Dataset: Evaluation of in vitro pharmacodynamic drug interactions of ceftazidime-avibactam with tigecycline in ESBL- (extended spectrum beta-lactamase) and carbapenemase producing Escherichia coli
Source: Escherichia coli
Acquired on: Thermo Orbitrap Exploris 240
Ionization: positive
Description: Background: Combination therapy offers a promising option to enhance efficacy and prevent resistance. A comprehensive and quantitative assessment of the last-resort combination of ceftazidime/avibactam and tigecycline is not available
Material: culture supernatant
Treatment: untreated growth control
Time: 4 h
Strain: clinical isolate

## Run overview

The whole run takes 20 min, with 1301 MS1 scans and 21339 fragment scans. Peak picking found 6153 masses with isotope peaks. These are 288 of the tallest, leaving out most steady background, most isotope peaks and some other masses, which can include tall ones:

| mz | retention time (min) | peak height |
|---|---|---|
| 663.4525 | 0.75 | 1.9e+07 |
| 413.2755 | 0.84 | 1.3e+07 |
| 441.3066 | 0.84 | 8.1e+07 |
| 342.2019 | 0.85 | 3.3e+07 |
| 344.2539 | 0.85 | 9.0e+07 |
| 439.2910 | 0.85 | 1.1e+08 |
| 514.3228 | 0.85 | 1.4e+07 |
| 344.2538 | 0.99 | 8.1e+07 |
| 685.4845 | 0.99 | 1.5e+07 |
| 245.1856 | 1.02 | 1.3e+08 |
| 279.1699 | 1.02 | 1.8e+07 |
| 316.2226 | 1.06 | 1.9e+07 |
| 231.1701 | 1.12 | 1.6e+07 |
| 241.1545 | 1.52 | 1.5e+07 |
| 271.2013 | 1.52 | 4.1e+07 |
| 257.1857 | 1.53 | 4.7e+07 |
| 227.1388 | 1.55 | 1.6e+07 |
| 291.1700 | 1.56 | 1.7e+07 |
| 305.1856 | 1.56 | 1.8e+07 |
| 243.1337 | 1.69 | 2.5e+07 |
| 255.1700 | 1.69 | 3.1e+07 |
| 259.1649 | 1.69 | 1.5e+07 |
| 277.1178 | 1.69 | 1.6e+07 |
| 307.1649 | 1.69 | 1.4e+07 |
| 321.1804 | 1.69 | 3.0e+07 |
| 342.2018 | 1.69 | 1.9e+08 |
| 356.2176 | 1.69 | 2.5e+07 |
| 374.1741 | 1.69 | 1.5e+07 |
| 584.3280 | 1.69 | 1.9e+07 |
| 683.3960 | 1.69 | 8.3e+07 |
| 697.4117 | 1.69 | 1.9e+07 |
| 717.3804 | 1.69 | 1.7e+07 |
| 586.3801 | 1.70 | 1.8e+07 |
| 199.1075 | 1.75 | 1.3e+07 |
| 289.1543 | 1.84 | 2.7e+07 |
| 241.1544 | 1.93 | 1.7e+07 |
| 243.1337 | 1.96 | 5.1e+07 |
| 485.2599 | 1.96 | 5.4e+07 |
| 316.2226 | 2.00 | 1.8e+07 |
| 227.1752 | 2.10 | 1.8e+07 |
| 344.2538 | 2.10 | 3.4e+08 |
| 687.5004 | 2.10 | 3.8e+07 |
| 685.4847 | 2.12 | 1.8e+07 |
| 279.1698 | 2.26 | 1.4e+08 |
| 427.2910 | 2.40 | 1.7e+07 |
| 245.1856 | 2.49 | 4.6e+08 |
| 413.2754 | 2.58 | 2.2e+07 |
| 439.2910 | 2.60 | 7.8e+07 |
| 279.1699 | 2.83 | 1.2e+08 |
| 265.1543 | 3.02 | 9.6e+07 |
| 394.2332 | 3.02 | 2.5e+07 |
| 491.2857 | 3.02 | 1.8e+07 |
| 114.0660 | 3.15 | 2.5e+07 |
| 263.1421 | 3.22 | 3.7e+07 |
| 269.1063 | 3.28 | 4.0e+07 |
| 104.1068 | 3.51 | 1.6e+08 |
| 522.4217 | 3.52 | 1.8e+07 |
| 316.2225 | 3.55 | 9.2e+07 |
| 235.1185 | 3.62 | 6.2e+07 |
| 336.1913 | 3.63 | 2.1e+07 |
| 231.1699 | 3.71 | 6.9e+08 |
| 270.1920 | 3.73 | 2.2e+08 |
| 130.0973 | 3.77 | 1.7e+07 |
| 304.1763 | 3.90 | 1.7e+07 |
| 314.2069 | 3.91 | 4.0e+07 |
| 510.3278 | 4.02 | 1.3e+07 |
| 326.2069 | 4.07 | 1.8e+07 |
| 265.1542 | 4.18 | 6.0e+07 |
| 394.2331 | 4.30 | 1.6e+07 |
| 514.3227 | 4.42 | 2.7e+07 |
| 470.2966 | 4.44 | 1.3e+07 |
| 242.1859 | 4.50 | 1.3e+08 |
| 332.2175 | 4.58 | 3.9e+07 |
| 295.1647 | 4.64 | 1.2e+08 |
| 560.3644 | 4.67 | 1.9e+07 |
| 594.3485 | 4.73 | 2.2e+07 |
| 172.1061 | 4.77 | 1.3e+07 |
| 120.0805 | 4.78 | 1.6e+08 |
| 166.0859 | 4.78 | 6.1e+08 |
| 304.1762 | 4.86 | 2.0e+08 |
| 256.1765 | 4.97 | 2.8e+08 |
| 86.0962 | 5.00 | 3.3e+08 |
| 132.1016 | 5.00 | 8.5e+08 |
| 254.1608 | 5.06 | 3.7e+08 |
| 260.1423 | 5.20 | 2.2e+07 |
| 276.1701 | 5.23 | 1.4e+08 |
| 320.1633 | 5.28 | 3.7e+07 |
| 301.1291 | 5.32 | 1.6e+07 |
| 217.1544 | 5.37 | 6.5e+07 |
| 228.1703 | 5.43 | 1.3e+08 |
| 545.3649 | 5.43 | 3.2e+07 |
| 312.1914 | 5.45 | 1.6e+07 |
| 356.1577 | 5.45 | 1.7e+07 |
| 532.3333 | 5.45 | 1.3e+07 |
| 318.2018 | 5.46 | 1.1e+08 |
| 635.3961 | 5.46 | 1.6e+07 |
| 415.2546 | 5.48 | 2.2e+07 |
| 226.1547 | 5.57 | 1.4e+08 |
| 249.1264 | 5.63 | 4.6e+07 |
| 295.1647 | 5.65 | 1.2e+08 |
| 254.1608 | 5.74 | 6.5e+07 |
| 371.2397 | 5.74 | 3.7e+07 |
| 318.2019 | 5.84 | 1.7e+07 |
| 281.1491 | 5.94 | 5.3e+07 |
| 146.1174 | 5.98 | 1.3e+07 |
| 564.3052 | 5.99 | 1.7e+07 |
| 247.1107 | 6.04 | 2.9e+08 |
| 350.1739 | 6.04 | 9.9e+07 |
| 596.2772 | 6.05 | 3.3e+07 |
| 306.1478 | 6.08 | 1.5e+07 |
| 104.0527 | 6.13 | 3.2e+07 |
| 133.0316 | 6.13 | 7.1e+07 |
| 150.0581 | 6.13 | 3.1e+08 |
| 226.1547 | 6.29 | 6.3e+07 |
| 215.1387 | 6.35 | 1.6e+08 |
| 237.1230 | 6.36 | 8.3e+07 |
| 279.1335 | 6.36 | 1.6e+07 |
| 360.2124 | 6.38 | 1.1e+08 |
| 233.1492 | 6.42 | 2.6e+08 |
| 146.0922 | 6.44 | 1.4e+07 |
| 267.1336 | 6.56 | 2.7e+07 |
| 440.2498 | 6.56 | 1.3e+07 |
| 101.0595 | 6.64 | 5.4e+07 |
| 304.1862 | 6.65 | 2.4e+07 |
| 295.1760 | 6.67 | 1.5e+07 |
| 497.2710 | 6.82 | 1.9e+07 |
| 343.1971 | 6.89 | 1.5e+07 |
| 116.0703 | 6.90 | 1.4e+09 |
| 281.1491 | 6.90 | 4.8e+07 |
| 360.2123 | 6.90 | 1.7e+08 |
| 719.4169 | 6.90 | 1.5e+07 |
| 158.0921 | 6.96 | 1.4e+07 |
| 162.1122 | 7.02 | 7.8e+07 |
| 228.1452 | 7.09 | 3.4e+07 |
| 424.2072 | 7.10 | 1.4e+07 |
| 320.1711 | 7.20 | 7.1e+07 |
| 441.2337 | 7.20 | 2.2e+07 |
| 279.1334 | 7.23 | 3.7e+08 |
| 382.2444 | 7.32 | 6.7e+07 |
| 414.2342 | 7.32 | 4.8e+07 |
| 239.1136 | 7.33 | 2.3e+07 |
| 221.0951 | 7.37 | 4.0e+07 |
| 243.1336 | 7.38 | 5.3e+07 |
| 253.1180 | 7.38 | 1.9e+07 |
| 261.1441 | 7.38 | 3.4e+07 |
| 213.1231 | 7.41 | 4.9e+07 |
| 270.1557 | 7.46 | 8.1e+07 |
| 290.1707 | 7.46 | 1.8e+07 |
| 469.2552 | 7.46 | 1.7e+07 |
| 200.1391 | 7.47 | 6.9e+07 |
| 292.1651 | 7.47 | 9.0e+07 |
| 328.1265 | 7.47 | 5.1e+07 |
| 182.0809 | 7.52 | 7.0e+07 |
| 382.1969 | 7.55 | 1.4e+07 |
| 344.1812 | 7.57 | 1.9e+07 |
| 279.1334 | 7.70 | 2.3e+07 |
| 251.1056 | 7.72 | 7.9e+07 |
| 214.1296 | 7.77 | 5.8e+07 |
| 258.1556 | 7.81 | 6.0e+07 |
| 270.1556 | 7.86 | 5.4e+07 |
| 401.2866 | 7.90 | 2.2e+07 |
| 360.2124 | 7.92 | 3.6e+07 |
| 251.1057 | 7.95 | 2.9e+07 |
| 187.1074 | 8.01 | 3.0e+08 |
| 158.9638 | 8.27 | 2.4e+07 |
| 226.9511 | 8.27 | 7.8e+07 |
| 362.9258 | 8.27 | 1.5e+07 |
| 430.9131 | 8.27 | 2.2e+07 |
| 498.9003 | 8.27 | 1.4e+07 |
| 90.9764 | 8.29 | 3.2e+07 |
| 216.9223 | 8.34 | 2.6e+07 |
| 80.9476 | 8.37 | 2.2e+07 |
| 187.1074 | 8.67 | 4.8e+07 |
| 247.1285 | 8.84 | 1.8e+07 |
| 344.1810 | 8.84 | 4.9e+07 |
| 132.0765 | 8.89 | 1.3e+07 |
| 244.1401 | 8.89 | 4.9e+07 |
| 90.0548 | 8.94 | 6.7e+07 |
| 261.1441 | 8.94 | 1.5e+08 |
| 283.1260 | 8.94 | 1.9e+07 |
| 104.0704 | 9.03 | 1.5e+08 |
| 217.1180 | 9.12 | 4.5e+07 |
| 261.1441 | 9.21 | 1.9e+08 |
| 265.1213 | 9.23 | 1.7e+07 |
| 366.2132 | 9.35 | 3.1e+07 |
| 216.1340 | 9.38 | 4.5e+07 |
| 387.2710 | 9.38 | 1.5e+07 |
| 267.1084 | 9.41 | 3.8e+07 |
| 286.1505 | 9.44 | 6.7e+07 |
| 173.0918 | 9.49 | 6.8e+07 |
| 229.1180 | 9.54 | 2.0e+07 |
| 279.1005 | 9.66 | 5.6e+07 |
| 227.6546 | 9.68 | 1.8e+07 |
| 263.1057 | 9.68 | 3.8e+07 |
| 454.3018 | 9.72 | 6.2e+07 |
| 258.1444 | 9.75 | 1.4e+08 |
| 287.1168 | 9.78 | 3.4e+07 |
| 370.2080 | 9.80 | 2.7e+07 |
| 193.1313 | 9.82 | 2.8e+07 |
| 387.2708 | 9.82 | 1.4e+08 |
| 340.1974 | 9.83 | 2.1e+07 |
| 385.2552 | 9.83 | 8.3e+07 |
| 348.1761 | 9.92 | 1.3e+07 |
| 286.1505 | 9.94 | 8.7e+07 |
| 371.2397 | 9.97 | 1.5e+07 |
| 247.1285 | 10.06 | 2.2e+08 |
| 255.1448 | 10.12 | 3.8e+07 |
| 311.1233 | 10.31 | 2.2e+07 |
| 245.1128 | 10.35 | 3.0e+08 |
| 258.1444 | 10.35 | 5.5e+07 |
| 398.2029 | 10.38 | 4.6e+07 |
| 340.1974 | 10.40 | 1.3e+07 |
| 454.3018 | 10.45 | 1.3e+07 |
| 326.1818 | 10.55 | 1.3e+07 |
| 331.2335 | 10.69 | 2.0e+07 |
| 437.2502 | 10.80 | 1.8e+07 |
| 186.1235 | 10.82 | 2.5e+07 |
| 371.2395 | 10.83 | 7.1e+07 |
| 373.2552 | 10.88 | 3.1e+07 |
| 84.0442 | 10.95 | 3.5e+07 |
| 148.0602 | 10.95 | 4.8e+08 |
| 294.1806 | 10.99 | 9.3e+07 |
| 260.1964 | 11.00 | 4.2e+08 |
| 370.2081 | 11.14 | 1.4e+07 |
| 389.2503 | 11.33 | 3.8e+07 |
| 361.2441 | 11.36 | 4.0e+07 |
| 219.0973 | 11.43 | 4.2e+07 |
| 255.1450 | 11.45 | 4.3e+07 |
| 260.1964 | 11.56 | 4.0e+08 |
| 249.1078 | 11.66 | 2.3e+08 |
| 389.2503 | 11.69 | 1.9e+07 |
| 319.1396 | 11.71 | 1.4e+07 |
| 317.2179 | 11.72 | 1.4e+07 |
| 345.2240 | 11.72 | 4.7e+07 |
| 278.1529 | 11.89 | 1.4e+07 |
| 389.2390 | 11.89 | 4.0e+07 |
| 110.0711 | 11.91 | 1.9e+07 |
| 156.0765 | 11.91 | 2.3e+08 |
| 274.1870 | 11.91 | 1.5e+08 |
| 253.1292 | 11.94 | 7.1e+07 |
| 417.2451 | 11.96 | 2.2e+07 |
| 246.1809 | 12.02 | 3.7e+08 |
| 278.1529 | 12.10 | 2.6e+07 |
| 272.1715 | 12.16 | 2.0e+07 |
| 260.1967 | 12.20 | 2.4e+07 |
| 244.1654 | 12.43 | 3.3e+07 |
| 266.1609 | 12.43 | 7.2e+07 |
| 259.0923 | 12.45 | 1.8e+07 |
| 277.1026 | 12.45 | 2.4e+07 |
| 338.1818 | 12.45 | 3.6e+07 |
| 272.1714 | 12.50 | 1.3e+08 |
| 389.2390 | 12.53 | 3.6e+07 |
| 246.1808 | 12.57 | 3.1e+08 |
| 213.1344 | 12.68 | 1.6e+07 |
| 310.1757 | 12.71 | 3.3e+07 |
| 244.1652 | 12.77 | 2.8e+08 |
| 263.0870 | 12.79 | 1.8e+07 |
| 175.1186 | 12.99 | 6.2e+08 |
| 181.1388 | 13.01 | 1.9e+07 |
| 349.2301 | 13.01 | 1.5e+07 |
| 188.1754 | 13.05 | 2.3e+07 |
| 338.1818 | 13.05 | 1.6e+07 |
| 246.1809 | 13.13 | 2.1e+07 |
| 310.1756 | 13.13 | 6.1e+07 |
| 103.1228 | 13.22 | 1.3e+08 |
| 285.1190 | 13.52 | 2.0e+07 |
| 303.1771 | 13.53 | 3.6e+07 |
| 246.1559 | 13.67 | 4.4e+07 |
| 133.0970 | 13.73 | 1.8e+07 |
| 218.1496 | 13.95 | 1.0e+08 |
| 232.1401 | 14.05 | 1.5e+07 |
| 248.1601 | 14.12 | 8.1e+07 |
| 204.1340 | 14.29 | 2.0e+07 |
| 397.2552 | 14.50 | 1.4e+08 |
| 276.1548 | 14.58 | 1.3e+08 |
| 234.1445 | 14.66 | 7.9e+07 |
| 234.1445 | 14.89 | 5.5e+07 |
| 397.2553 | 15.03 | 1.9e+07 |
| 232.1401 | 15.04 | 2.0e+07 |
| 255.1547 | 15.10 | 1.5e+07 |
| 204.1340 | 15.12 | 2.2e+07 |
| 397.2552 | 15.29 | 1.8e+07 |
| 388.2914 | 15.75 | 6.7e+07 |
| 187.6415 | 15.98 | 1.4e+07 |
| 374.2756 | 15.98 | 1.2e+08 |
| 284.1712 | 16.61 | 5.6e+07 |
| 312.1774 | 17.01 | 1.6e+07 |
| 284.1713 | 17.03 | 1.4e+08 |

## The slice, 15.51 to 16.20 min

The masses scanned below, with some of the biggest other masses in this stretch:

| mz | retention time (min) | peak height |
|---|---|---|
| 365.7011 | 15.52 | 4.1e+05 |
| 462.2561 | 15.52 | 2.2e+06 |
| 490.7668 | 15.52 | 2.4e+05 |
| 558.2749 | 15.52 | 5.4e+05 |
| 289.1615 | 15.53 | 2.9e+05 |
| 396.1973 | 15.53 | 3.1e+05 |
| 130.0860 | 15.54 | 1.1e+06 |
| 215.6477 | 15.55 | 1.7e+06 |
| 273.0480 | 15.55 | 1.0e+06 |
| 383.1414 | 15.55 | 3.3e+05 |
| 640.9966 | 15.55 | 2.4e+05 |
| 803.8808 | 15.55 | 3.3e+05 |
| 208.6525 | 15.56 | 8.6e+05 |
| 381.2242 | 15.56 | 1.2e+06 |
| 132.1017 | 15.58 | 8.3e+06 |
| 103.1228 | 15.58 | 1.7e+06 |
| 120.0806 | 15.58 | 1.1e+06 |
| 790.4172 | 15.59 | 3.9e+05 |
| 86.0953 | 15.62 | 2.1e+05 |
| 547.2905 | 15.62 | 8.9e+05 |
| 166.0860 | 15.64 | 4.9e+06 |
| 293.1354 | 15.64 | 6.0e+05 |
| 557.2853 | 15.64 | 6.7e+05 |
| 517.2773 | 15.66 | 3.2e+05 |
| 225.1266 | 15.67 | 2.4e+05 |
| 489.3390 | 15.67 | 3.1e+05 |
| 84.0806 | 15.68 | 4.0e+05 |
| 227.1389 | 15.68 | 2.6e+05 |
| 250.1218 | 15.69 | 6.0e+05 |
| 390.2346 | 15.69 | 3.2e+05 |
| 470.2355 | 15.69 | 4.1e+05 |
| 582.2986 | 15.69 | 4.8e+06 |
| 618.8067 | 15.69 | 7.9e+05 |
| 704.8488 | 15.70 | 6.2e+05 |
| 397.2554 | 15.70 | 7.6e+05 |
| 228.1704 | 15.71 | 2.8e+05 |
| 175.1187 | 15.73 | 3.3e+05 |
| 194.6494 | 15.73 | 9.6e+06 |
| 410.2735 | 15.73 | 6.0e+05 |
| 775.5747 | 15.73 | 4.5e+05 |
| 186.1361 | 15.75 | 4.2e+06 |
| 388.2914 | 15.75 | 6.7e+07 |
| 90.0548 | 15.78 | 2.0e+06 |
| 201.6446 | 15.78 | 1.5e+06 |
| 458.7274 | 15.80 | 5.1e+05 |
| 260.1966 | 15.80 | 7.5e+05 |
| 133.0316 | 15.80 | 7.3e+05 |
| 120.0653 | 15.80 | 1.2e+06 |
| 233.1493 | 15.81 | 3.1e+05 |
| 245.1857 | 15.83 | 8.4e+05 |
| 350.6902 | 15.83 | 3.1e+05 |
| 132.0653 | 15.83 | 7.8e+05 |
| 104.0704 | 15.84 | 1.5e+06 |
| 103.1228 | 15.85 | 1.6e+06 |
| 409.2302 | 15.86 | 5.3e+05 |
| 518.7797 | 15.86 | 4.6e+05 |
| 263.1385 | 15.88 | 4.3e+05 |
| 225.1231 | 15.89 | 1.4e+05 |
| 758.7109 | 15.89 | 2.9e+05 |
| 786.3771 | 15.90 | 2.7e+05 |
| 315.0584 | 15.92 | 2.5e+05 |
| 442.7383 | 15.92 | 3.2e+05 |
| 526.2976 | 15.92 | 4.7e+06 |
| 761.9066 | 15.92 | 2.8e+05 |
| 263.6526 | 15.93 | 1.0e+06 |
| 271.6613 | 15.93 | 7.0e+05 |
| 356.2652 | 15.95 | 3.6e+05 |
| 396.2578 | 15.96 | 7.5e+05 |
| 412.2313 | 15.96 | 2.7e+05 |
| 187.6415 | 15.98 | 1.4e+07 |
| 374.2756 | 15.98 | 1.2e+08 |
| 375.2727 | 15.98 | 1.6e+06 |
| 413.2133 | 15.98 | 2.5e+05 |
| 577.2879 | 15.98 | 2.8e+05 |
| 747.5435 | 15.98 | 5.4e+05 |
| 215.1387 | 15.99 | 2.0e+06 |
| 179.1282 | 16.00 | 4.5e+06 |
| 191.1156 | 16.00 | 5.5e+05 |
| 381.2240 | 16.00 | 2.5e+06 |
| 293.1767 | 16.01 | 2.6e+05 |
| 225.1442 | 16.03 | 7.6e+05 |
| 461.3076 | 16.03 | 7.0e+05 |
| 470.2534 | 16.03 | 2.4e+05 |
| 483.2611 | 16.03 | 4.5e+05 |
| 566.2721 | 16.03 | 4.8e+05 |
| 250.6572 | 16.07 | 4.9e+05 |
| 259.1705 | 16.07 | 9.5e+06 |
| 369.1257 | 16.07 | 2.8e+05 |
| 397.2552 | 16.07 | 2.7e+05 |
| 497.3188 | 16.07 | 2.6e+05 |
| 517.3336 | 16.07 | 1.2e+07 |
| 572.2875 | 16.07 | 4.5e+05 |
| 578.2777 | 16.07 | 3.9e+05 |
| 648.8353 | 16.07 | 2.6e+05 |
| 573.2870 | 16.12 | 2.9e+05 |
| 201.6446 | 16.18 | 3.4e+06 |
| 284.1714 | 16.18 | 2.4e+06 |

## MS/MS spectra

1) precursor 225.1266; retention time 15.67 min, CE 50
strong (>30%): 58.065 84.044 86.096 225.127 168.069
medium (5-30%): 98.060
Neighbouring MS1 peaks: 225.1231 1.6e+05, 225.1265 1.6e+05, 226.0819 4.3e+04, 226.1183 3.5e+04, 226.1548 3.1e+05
Composition C8H21N2O3S+; not identified further. Class: Organic sulfonic acids and derivatives.
Peak formulas, by exact mass: 58.065 C3H8N+ | 84.044 C4H6NO+ | 86.096 C5H12N+ | 98.060 C5H8NO+ | 168.069 C5H14NO3S+ (loss of C3H7N) | 225.127 C8H21N2O3S+ (precursor)

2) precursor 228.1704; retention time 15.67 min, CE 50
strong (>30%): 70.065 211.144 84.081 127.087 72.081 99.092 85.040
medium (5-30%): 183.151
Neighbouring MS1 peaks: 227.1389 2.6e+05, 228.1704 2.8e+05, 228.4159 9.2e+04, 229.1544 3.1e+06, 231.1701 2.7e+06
Composition C11H22N3O2+; not identified further.
Peak formulas, by exact mass: 70.065 C4H8N+ | 72.081 C4H10N+ | 84.081 C5H10N+ | 85.040 C3H5N2O+ | 99.092 C5H11N2+ | 127.087 C6H11N2O+ | 211.144 C11H19N2O2+ (loss of NH3)
Possible structures for C11H21N3O2 [M+H]+ (probability): CC(C)CC1NC(=O)C(CCCN)NC1=O (in silico): 0.07 | 3-(4-aminobutyl)-6-propan-2-ylpiperazine-2,5-dione, CC(C)C1NC(=O)C(CCCCN)NC1=O (in silico): 0.04 | something else: 0.89

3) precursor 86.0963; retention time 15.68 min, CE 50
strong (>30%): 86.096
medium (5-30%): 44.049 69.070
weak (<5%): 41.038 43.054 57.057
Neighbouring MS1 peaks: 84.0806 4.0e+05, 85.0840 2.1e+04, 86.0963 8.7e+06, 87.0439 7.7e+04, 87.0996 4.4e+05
Composition C5H12N+; not identified further. May be an in-source fragment.
Peak formulas, by exact mass: 41.038 C3H5+ (loss of C2H7N) | 43.054 C3H7+ (loss of C2H5N) | 44.049 C2H6N+ (loss of C3H6) | 69.070 C5H9+ (loss of NH3) | 86.096 C5H12N+ (precursor)

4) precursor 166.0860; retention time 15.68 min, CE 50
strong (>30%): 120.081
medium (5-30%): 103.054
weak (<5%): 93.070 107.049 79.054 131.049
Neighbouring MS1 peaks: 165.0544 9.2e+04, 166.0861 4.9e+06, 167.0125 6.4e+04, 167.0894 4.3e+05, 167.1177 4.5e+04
Level 2: Phenylalanine | C9H11NO2 | [M+H]+ | c1ccccc1CC(N)C(=O)O. (Organic acids and derivatives > Carboxylic acids and derivatives).
Peak formulas, by exact mass: 79.054 C6H7+ (loss of C3H5NO2) | 93.070 C7H9+ (loss of C2H3NO2) | 103.054 C8H7+ (loss of CH5NO2) | 107.049 C7H7O+ (loss of C2H5NO) | 120.081 C8H10N+ (loss of CH2O2) | 131.049 C9H7O+ (loss of H2O + NH3)

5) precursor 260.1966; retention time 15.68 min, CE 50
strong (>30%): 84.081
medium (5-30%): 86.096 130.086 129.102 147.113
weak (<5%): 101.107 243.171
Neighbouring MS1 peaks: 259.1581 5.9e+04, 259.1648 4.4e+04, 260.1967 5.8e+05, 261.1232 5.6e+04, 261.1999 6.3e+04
Putatively H-Lys-Leu-OH (C12H25N3O3, [M+H]+): CC(C)CC(NC(=O)C(N)CCCCN)C(=O)O A positional isomer or stereoisomer could give the same spectrum. Compound class: Organic acids and derivatives / Carboxylic acids and derivatives.
Peak formulas, by exact mass: 84.081 C5H10N+ | 86.096 C5H12N+ | 101.107 C5H13N2+ | 129.102 C6H13N2O+ | 130.086 C6H12NO2+ | 147.113 C6H15N2O2+ | 243.171 C12H23N2O3+ (loss of NH3)

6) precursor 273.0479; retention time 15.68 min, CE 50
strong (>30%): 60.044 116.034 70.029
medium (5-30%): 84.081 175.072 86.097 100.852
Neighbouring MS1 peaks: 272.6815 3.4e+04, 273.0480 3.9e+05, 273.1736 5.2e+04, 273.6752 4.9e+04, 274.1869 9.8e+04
Likely formula C6H13N2O8P ([M+H]+, ion C6H14N2O8P+). Class: Carboxylic acids and derivatives.
Peak formulas, by exact mass: 60.044 C2H6NO+ | 70.029 C3H4NO+ | 84.081 C5H10N+ | 86.097 C5H12N+ | 116.034 C4H6NO3+ | 175.072 C6H11N2O4+ (loss of H3PO4)
Possible structures for C6H13N2O8P [M+H]+ (probability): NC(CO)C(=O)NC(COP(=O)(O)O)C(=O)O (in silico): 0.13 | NC(COP(=O)(O)O)C(=O)NC(CO)C(=O)O (in silico): 0.07 | something else: 0.80

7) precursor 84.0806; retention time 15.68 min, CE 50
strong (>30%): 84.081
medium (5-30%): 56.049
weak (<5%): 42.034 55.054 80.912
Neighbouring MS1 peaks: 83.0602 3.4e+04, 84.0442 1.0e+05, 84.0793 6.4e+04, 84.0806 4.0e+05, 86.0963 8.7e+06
Composition C5H10N+; not identified further. May be an in-source fragment.
Peak formulas, by exact mass: 42.034 C2H4N+ (loss of C3H6) | 55.054 C4H7+ (loss of CH3N) | 56.049 C3H6N+ (loss of C2H4) | 84.081 C5H10N+ (precursor)

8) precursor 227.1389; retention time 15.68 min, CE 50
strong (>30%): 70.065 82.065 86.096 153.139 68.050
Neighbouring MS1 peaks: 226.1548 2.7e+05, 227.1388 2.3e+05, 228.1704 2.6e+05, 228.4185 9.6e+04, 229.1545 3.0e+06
Likely formula C11H18N2O3 ([M+H]+, ion C11H19N2O3+).
Peak formulas, by exact mass: 68.050 C4H6N+ | 70.065 C4H8N+ | 82.065 C5H8N+ | 86.096 C5H12N+ | 153.139 C9H17N2+ (loss of C2H2O3)

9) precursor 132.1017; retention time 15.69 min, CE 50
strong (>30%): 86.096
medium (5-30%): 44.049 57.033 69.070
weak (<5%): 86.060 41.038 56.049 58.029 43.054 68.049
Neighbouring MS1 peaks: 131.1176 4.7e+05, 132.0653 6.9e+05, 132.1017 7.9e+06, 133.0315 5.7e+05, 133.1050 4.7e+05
Formula C6H13NO2, ion [M+H]+. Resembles Leucine (CC(C)CC(N)C(=O)O) but not peak for peak; possibly an isomer. The isomer Norleucine (CCCCC(N)C(=O)O) fits about as well.
Peak formulas, by exact mass: 41.038 C3H5+ (loss of C3H9NO2) | 43.054 C3H7+ (loss of C3H7NO2) | 44.049 C2H6N+ (loss of C4H8O2) | 69.070 C5H9+ (loss of CH5NO2) | 86.096 C5H12N+ (loss of CH2O2)

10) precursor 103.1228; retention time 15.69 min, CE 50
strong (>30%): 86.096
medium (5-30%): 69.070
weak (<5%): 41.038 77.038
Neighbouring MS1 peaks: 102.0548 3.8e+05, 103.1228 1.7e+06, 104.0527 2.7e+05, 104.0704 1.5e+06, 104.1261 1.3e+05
Cadaverine, NCCCCCN; C5H14N2, [M+H]+. No standard was run. Class: Organonitrogen compounds.
Peak formulas, by exact mass: 86.096 C5H12N+ (loss of NH3)
Possible structures for C5H14N2 [M+H]+ (probability): Cadaverine, NCCCCCN: 0.91 | something else: 0.09

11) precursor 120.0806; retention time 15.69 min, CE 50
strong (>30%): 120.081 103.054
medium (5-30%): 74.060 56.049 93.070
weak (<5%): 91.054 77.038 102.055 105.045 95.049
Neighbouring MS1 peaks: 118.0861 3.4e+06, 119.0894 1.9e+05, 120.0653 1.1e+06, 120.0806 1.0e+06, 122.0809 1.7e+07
Composition C8H10N+; not identified further. May be an in-source fragment.
Peak formulas, by exact mass: 56.049 C3H6N+ (loss of C5H4) | 77.038 C6H5+ (loss of C2H5N) | 91.054 C7H7+ (loss of CH3N) | 93.070 C7H9+ (loss of HCN) | 103.054 C8H7+ (loss of NH3) | 120.081 C8H10N+ (precursor)

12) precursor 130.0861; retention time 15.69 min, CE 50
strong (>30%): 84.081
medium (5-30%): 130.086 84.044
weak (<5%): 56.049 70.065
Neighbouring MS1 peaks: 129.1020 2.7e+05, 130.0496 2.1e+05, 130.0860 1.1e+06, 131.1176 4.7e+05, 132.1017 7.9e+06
Composition C6H12NO2+; not identified further. Class: Carboxylic acids and derivatives. May be an in-source fragment.
Peak formulas, by exact mass: 56.049 C3H6N+ (loss of C3H6O2) | 84.044 C4H6NO+ (loss of C2H6O) | 84.081 C5H10N+ (loss of CH2O2) | 130.086 C6H12NO2+ (precursor)

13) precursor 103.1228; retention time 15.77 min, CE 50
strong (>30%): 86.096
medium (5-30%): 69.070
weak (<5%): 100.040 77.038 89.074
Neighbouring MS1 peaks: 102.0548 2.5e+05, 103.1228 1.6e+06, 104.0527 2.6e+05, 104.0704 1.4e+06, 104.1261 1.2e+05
Likely formula C5H14N2 ([M+H]+, ion C5H15N2+). Class: Organonitrogen compounds.
Peak formulas, by exact mass: 86.096 C5H12N+ (loss of NH3)
Possible structures for C5H14N2 [M+H]+ (probability): Cadaverine, NCCCCCN: 0.15 | Dimethylaminopropylamine, CN(C)CCCN: 0.06 | N'-methyl-N'-propan-2-ylmethanediamine, CC(C)N(C)CN: 0.05 | N-Isopropylethylenediamine, CC(C)NCCN: 0.04 | 2-methylbutane-1,1-diamine, CCC(C)C(N)N: 0.03 | something else: 0.67

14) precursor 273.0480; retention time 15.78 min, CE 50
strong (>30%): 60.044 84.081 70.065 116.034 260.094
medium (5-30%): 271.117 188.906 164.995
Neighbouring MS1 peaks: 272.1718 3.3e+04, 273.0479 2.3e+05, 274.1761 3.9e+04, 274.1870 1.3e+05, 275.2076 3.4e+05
Likely formula C6H13N2O8P ([M+H]+, ion C6H14N2O8P+). A better scan would help confirm this.
Peak formulas, by exact mass: 60.044 C2H6NO+ | 70.065 C4H8N+ | 84.081 C5H10N+ | 116.034 C4H6NO3+ | 164.995 C4H6O5P+
Possible structures for C6H13N2O8P [M+H]+ (probability): NC(CO)C(=O)NC(COP(=O)(O)O)C(=O)O (in silico): 0.12 | NC(COP(=O)(O)O)C(=O)NC(CO)C(=O)O (in silico): 0.06 | something else: 0.82

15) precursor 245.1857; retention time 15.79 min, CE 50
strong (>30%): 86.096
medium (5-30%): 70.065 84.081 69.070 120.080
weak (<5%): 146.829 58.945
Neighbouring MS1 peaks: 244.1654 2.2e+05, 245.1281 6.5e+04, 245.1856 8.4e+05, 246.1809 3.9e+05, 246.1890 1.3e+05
[M+H]+ of C12H24N2O3; a weak lead is H-Leu-Ile-OH, CCC(C)C(NC(=O)C(N)CC(C)C)C(=O)O or something close to it. Class: Carboxylic acids and derivatives.
Peak formulas, by exact mass: 69.070 C5H9+ | 70.065 C4H8N+ | 84.081 C5H10N+ | 86.096 C5H12N+ | 120.080 C8H10N+

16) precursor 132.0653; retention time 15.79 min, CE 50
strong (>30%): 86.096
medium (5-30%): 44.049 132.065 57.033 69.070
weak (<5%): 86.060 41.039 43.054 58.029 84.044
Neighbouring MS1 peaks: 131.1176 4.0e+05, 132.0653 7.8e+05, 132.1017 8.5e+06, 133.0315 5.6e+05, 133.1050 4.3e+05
Composition C5H10NO3+; not identified further. Much of the strong signal is not assigned to this ion. The spectrum may be mixed.

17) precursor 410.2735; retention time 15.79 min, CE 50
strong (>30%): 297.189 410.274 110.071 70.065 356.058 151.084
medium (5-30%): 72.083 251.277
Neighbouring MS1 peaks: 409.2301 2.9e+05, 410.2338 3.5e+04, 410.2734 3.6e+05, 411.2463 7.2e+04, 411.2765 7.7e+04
Likely formula C18H37N5O4 ([M+Na]+, ion C18H37N5NaO4+). A better scan would help confirm this.
Peak formulas, by exact mass: 70.065 C4H8N+ | 110.071 C5H8N3+ | 151.084 C6H12N2NaO+ | 297.189 C12H26N4NaO3+ | 410.274 C18H37N5NaO4+ (precursor)
Possible structures for C18H37N5O4 [M+Na]+ (probability): Lys-Lys-Ile, CCC(C)C(NC(=O)C(CCCCN)NC(=O)C(N)CCCCN)C(=O)O: 0.11 | Lys-Lys-Leu, CC(C)CC(NC(=O)C(CCCCN)NC(=O)C(N)CCCCN)C(=O)O: 0.04 | something else: 0.85

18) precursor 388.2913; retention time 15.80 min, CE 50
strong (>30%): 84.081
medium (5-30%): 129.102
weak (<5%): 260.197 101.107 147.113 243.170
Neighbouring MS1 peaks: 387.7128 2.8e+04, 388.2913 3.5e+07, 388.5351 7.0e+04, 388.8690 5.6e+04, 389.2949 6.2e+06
Appears at about the same time as scan 17, and the two masses fit one molecule, C18H37N5O4, as [M+Na]+ there and [M+H]+ here. So this ion is probably C18H38N5O4+.
Peak formulas, by exact mass: 84.081 C5H10N+ | 129.102 C6H13N2O+ | 260.197 C12H26N3O3+
Possible structures for C18H37N5O4 [M+H]+ (probability): lysylleucyllysine, CC(C)CC(NC(=O)C(N)CCCCN)C(=O)NC(CCCCN)C(=O)O: 0.13 | leucyllysyllysine, CC(C)CC(N)C(=O)NC(CCCCN)C(=O)NC(CCCCN)C(=O)O: 0.04 | lysylisoleucyllysine, CCC(C)C(NC(=O)C(N)CCCCN)C(=O)NC(CCCCN)C(=O)O: 0.04 | something else: 0.79

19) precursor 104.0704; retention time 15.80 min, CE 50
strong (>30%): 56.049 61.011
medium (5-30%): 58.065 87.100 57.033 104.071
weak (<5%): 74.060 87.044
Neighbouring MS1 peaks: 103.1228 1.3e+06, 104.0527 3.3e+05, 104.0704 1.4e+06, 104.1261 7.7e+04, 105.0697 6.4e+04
Likely formula C4H9NO2 ([M+H]+, ion C4H10NO2+).
Peak formulas, by exact mass: 56.049 C3H6N+ (loss of CH4O2) | 57.033 C3H5O+ (loss of CH5NO) | 58.065 C3H8N+ (loss of CH2O2) | 74.060 C3H8NO+ (loss of CH2O) | 104.071 C4H10NO2+ (precursor)
Possible structures for C4H9NO2 [M+H]+ (probability): (3-aminooxetan-3-yl)methanol, NC1(CO)COC1: 0.11 | something else: 0.89

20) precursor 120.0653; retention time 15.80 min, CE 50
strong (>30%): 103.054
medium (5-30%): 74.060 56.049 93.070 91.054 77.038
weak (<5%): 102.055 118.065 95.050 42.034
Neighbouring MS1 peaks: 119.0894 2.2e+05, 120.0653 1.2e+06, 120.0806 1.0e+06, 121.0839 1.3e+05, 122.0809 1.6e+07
Composition C4H10NO3+; not identified further.

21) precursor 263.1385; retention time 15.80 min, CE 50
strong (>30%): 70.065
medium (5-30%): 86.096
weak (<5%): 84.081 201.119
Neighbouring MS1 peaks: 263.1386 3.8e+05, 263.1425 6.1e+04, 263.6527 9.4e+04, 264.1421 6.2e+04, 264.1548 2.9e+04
Likely formula C14H18N2O3 ([M+H]+, ion C14H19N2O3+).
Peak formulas, by exact mass: 70.065 C4H8N+ | 84.081 C5H10N+ | 86.096 C5H12N+

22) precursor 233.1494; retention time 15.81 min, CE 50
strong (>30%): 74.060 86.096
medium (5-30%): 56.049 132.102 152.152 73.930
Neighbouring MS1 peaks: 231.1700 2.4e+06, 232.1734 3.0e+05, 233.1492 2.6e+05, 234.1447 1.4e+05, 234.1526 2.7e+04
Likely formula C10H20N2O4 ([M+H]+, ion C10H21N2O4+). Class: Carboxylic acids and derivatives.
Peak formulas, by exact mass: 56.049 C3H6N+ | 74.060 C3H8NO+ | 86.096 C5H12N+ | 132.102 C6H14NO2+

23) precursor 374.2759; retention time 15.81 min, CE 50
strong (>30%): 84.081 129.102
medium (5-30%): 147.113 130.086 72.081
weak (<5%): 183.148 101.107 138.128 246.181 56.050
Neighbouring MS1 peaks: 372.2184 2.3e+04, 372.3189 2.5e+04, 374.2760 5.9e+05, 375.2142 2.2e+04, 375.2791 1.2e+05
[M+H]+ of C17H35N5O4; a weak lead is lysylvalyllysine, CC(C)C(NC(=O)C(N)CCCCN)C(=O)NC(CCCCN)C(=O)O or something close to it. Class: Polypeptides.
Peak formulas, by exact mass: 72.081 C4H10N+ | 84.081 C5H10N+ | 129.102 C6H13N2O+ | 130.086 C6H12NO2+ | 147.113 C6H15N2O2+ | 183.148 C10H19N2O+

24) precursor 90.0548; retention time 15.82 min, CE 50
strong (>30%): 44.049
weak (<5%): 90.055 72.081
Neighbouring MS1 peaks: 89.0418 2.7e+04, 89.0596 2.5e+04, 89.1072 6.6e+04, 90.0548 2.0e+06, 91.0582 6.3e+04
Tentatively Alanine, CC(N)C(=O)O (C3H7NO2, [M+H]+).
Peak formulas, by exact mass: 44.049 C2H6N+ (loss of CH2O2) | 90.055 C3H8NO2+ (precursor)
Possible structures for C3H7NO2 [M+H]+ (probability): Alanine, CC(N)C(=O)O: 0.51 | Sarcosine, CNCC(=O)O: 0.13 | something else: 0.36

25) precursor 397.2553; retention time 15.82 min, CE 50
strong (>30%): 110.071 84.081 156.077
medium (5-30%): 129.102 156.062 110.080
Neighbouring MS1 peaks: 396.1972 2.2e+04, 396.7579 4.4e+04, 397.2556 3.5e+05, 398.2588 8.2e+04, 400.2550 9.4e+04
[M+H]+ of C18H32N6O4; a weak lead is CC(C)CC(NC(=O)C(N)CCCCN)C(=O)NC(Cc1cnc[nH]1)C(=O)O or something close to it.
Peak formulas, by exact mass: 84.081 C5H10N+ | 110.071 C5H8N3+ | 129.102 C6H13N2O+ | 156.077 C6H10N3O2+
Possible structures for C18H32N6O4 [M+H]+ (probability): CC(C)CC(NC(=O)C(N)CCCCN)C(=O)NC(Cc1cnc[nH]1)C(=O)O: 0.08 | CCC(C)C(NC(=O)C(N)CCCCN)C(=O)NC(Cc1cnc[nH]1)C(=O)O: 0.08 | something else: 0.84

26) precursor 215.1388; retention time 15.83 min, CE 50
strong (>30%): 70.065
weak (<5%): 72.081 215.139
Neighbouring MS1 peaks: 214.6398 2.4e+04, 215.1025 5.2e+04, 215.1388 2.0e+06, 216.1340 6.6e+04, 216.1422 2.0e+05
Likely H-Pro-Val-OH, CC(C)C(NC(=O)C1CCCN1)C(=O)O or a close isomer (C10H18N2O3, [M+H]+). Class: Carboxylic acids and derivatives.
Peak formulas, by exact mass: 70.065 C4H8N+ | 215.139 C10H19N2O3+ (precursor)

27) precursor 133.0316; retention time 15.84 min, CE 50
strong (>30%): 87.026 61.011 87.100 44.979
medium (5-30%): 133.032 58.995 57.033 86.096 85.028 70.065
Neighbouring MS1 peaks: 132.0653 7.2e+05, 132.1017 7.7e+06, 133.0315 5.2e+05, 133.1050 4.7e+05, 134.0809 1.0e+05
Mass differences fit CH2O2 to 87.026. Low-mass fragments fit 85.028 C4H5O2+, 57.033 C3H5O+. Formula: undetermined. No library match. The spectrum may be mixed.

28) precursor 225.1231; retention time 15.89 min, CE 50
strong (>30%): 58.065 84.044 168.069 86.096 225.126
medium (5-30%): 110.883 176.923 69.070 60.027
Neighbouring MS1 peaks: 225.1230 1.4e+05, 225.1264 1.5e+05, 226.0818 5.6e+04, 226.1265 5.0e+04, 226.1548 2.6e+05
Low-mass fragments fit 86.096 C5H12N+, 84.044 C4H6NO+, 69.070 C5H9+, 58.065 C3H8N+. Often a marker: 86.096 (leucine or isoleucine immonium), 84.044 (glutamate or glutamine fragment); isomers are possible. Formula: undetermined. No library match. The spectrum may be mixed.

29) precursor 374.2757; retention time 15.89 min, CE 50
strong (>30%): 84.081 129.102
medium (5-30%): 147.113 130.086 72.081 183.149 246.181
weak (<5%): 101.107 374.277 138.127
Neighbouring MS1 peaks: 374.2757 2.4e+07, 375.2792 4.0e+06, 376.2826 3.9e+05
[M+H]+ of C17H35N5O4; a weak lead is lysylvalyllysine, CC(C)C(NC(=O)C(N)CCCCN)C(=O)NC(CCCCN)C(=O)O or something close to it. Class: Polypeptides.
Peak formulas, by exact mass: 72.081 C4H10N+ | 84.081 C5H10N+ | 101.107 C5H13N2+ | 129.102 C6H13N2O+ | 130.086 C6H12NO2+ | 147.113 C6H15N2O2+ | 183.149 C10H19N2O+ | 246.181 C11H24N3O3+ | 374.277 C17H36N5O4+ (precursor)

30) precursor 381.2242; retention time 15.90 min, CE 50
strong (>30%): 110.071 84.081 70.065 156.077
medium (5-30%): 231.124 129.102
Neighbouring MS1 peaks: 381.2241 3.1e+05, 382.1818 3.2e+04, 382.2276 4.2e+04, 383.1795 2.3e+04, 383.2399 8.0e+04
[M+H]+ of C17H28N6O4; a weak lead is NCCCCC(NC(=O)C1CCCN1)C(=O)NC(Cc1cnc[nH]1)C(=O)O or something close to it.
Peak formulas, by exact mass: 70.065 C4H8N+ | 84.081 C5H10N+ | 110.071 C5H8N3+ | 129.102 C6H13N2O+ | 156.077 C6H10N3O2+ | 231.124 C12H15N4O+

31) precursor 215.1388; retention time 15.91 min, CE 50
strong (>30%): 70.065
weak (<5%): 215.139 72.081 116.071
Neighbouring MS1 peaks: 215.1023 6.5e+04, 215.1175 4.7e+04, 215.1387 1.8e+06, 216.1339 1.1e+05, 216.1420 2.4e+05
Likely H-Pro-Val-OH, CC(C)C(NC(=O)C1CCCN1)C(=O)O or a close isomer (C10H18N2O3, [M+H]+). Class: Carboxylic acids and derivatives.
Peak formulas, by exact mass: 70.065 C4H8N+ | 215.139 C10H19N2O3+ (precursor)

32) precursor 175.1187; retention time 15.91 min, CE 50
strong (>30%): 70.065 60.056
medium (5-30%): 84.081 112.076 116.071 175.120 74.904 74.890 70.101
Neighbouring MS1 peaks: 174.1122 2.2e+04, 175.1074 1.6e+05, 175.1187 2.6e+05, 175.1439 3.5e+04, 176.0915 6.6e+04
Likely formula C6H14N4O2 ([M+H]+, ion C6H15N4O2+). Class: Carboxylic acids and derivatives. A better scan would help confirm this.
Peak formulas, by exact mass: 70.065 C4H8N+ | 84.081 C5H10N+ (loss of CH5N3O2) | 116.071 C5H10NO2+ (loss of CH5N3) | 175.120 C6H15N4O2+ (precursor)
Possible structures for C6H14N4O2 [M+H]+ (probability): Arginine, NC(N)=NCCCC(N)C(=O)O: 0.44 | something else: 0.56

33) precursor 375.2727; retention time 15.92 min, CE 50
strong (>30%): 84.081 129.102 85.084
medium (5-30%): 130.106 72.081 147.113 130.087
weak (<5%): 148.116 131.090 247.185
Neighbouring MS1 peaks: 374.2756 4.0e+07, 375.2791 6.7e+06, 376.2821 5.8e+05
Low-mass fragments fit 147.113 C6H15N2O2+, 129.102 C6H13N2O+, 84.081 C5H10N+, 72.081 C4H10N+. Often a marker: 84.081 (lysine or pipecolate immonium); isomers are possible. Formula: undetermined. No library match. The spectrum may be mixed.

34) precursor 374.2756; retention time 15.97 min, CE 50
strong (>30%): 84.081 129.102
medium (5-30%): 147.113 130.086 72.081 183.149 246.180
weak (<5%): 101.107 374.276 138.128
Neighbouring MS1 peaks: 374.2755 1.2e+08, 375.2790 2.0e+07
Composition C17H36N5O4+; not identified further. Class: Polypeptides.
Peak formulas, by exact mass: 72.081 C4H10N+ | 84.081 C5H10N+ | 101.107 C5H13N2+ | 129.102 C6H13N2O+ | 130.086 C6H12NO2+ | 147.113 C6H15N2O2+ | 183.149 C10H19N2O+ | 246.180 C11H24N3O3+ | 374.276 C17H36N5O4+ (precursor)

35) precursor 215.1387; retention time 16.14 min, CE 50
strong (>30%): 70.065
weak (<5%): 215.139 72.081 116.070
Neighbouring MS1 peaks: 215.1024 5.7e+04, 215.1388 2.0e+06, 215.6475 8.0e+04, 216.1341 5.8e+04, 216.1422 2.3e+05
Likely H-Pro-Val-OH, CC(C)C(NC(=O)C1CCCN1)C(=O)O or a close isomer (C10H18N2O3, [M+H]+). Class: Carboxylic acids and derivatives.
Peak formulas, by exact mass: 70.065 C4H8N+ | 215.139 C10H19N2O3+ (precursor)

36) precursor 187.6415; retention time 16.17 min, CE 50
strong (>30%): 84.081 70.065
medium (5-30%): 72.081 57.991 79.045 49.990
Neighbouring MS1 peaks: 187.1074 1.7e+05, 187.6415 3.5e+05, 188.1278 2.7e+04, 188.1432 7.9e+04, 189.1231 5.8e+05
Formula: undetermined. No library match.

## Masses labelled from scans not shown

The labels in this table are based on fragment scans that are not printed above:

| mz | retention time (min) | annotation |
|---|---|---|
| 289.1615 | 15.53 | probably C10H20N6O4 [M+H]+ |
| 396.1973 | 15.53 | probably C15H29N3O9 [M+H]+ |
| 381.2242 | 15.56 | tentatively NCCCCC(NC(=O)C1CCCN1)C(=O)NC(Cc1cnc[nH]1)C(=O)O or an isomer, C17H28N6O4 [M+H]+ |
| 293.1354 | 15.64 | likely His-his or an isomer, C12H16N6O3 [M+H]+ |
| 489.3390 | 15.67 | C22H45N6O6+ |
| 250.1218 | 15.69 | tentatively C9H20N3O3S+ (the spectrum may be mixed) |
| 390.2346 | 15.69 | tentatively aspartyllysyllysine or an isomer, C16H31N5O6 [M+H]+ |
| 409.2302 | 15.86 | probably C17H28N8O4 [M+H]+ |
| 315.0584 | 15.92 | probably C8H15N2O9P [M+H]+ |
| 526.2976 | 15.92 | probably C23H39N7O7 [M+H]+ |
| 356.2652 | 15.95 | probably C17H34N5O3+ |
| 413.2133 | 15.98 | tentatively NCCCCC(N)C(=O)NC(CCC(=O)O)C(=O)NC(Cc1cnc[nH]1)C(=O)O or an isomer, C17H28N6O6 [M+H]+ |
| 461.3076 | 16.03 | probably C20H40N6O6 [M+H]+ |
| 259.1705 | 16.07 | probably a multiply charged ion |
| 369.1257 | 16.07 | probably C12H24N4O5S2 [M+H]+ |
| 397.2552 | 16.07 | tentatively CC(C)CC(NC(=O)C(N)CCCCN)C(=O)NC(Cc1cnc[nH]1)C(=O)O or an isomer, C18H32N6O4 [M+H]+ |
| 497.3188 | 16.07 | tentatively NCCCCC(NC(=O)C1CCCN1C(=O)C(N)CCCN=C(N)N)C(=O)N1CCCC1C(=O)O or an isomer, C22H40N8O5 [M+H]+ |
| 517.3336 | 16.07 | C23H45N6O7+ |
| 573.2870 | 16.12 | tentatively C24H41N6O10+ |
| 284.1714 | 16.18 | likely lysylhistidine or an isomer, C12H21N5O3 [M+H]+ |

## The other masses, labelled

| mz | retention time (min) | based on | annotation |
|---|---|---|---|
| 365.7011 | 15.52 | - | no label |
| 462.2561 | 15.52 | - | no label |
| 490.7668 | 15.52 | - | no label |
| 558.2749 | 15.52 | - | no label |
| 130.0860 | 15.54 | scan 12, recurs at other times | C6H12NO2+ (perhaps background, or a peak's tail) |
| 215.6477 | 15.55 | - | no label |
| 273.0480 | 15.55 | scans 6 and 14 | probably C6H13N2O8P [M+H]+ |
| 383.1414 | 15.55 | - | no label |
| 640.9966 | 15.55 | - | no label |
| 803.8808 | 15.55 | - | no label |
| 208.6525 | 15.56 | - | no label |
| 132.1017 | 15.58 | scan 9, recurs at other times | tentatively Leucine or an isomer, C6H13NO2 [M+H]+ (perhaps background, or a peak's tail) |
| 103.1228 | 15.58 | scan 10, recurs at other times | Cadaverine, C5H14N2 [M+H]+ (perhaps background, or a peak's tail) |
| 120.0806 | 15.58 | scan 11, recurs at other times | C8H10N+ (perhaps background, or a peak's tail) |
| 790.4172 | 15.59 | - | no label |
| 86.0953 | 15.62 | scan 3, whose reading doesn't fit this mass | no label |
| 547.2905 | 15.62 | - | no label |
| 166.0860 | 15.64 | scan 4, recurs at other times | putatively Phenylalanine, C9H11NO2 [M+H]+ (perhaps background, or a peak's tail) |
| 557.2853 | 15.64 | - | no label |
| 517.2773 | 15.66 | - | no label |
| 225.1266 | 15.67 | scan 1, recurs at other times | C8H21N2O3S+ (perhaps background, or a peak's tail) |
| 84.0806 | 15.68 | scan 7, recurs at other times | C5H10N+ (perhaps background, or a peak's tail) |
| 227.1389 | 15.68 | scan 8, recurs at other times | probably C11H18N2O3 [M+H]+ (perhaps background, or a peak's tail) |
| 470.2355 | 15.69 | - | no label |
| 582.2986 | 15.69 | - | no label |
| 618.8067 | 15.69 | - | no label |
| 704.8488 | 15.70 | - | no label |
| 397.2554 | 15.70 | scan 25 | tentatively CC(C)CC(NC(=O)C(N)CCCCN)C(=O)NC(Cc1cnc[nH]1)C(=O)O or an isomer, C18H32N6O4 [M+H]+ |
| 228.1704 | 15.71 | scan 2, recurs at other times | C11H22N3O2+ (perhaps background, or a peak's tail) |
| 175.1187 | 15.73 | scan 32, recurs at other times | probably C6H14N4O2 [M+H]+ (perhaps background, or a peak's tail) |
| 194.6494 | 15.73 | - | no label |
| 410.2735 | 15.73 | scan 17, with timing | probably [M+Na]+ of the molecule that gives 388.2914 (C18H37N5O4) |
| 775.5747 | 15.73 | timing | probably [2M+H]+ of the molecule that gives 388.2914 (C18H37N5O4) |
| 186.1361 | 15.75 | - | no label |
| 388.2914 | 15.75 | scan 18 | probably C18H37N5O4 [M+H]+ |
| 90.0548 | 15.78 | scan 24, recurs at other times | tentatively Alanine, C3H7NO2 [M+H]+ (perhaps background, or a peak's tail) |
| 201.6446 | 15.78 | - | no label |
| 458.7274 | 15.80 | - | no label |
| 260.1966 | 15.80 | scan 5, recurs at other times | putatively H-Lys-Leu-OH or an isomer, C12H25N3O3 [M+H]+ (perhaps background, or a peak's tail) |
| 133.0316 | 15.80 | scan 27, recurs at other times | no label (perhaps background, or a peak's tail) |
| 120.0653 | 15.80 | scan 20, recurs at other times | probably C4H10NO3+ (perhaps background, or a peak's tail) |
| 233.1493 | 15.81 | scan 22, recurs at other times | probably C10H20N2O4 [M+H]+ (perhaps background, or a peak's tail) |
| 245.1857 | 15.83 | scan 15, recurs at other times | tentatively H-Leu-Ile-OH or an isomer, C12H24N2O3 [M+H]+ (perhaps background, or a peak's tail) |
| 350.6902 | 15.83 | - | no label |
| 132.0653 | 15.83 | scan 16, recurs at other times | probably C5H10NO3+ (the spectrum may be mixed) (perhaps background, or a peak's tail) |
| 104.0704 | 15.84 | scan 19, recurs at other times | probably C4H9NO2 [M+H]+ (perhaps background, or a peak's tail) |
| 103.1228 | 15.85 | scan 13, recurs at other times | probably C5H14N2 [M+H]+ (perhaps background, or a peak's tail) |
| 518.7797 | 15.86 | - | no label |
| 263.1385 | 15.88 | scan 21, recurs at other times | probably C14H18N2O3 [M+H]+ (perhaps background, or a peak's tail) |
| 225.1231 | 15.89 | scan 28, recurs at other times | no label (perhaps background, or a peak's tail) |
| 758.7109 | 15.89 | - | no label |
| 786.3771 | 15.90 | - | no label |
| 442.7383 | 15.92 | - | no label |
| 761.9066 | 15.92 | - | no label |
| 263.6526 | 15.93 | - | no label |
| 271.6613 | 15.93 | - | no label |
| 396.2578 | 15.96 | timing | probably [M+Na]+ of the molecule that gives 374.2756 (tentatively lysylvalyllysine or an isomer) |
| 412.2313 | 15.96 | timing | probably [M+K]+ of the molecule that gives 374.2756 (tentatively lysylvalyllysine or an isomer) |
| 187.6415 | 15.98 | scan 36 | no label |
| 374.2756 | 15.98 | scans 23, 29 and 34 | tentatively lysylvalyllysine or an isomer, C17H35N5O4 [M+H]+ |
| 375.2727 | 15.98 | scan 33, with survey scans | probably an isotope peak of 374.2756 |
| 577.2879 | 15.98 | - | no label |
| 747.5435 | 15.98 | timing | probably [2M+H]+ of the molecule that gives 374.2756 (tentatively lysylvalyllysine or an isomer) |
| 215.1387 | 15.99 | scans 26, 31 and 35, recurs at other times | likely H-Pro-Val-OH or an isomer, C10H18N2O3 [M+H]+ (perhaps background, or a peak's tail) |
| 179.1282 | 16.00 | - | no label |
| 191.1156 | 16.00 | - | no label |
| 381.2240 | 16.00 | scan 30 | tentatively NCCCCC(NC(=O)C1CCCN1)C(=O)NC(Cc1cnc[nH]1)C(=O)O or an isomer, C17H28N6O4 [M+H]+ |
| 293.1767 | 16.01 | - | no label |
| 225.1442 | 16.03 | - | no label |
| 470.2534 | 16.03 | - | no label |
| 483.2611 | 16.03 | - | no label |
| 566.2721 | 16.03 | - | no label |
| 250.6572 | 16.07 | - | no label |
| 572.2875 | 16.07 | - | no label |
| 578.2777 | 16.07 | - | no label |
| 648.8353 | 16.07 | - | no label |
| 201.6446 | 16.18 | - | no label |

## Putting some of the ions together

- At 15.75 min, 3 masses probably come from one molecule, C18H37N5O4: 388.2914 [M+H]+, 410.2735 [M+Na]+ and 775.5747 [2M+H]+.
- At 15.98 min, 4 masses probably come from one molecule, tentatively lysylvalyllysine or an isomer (C17H35N5O4): 374.2756 [M+H]+, 396.2578 [M+Na]+, 412.2313 [M+K]+ and 747.5435 [2M+H]+.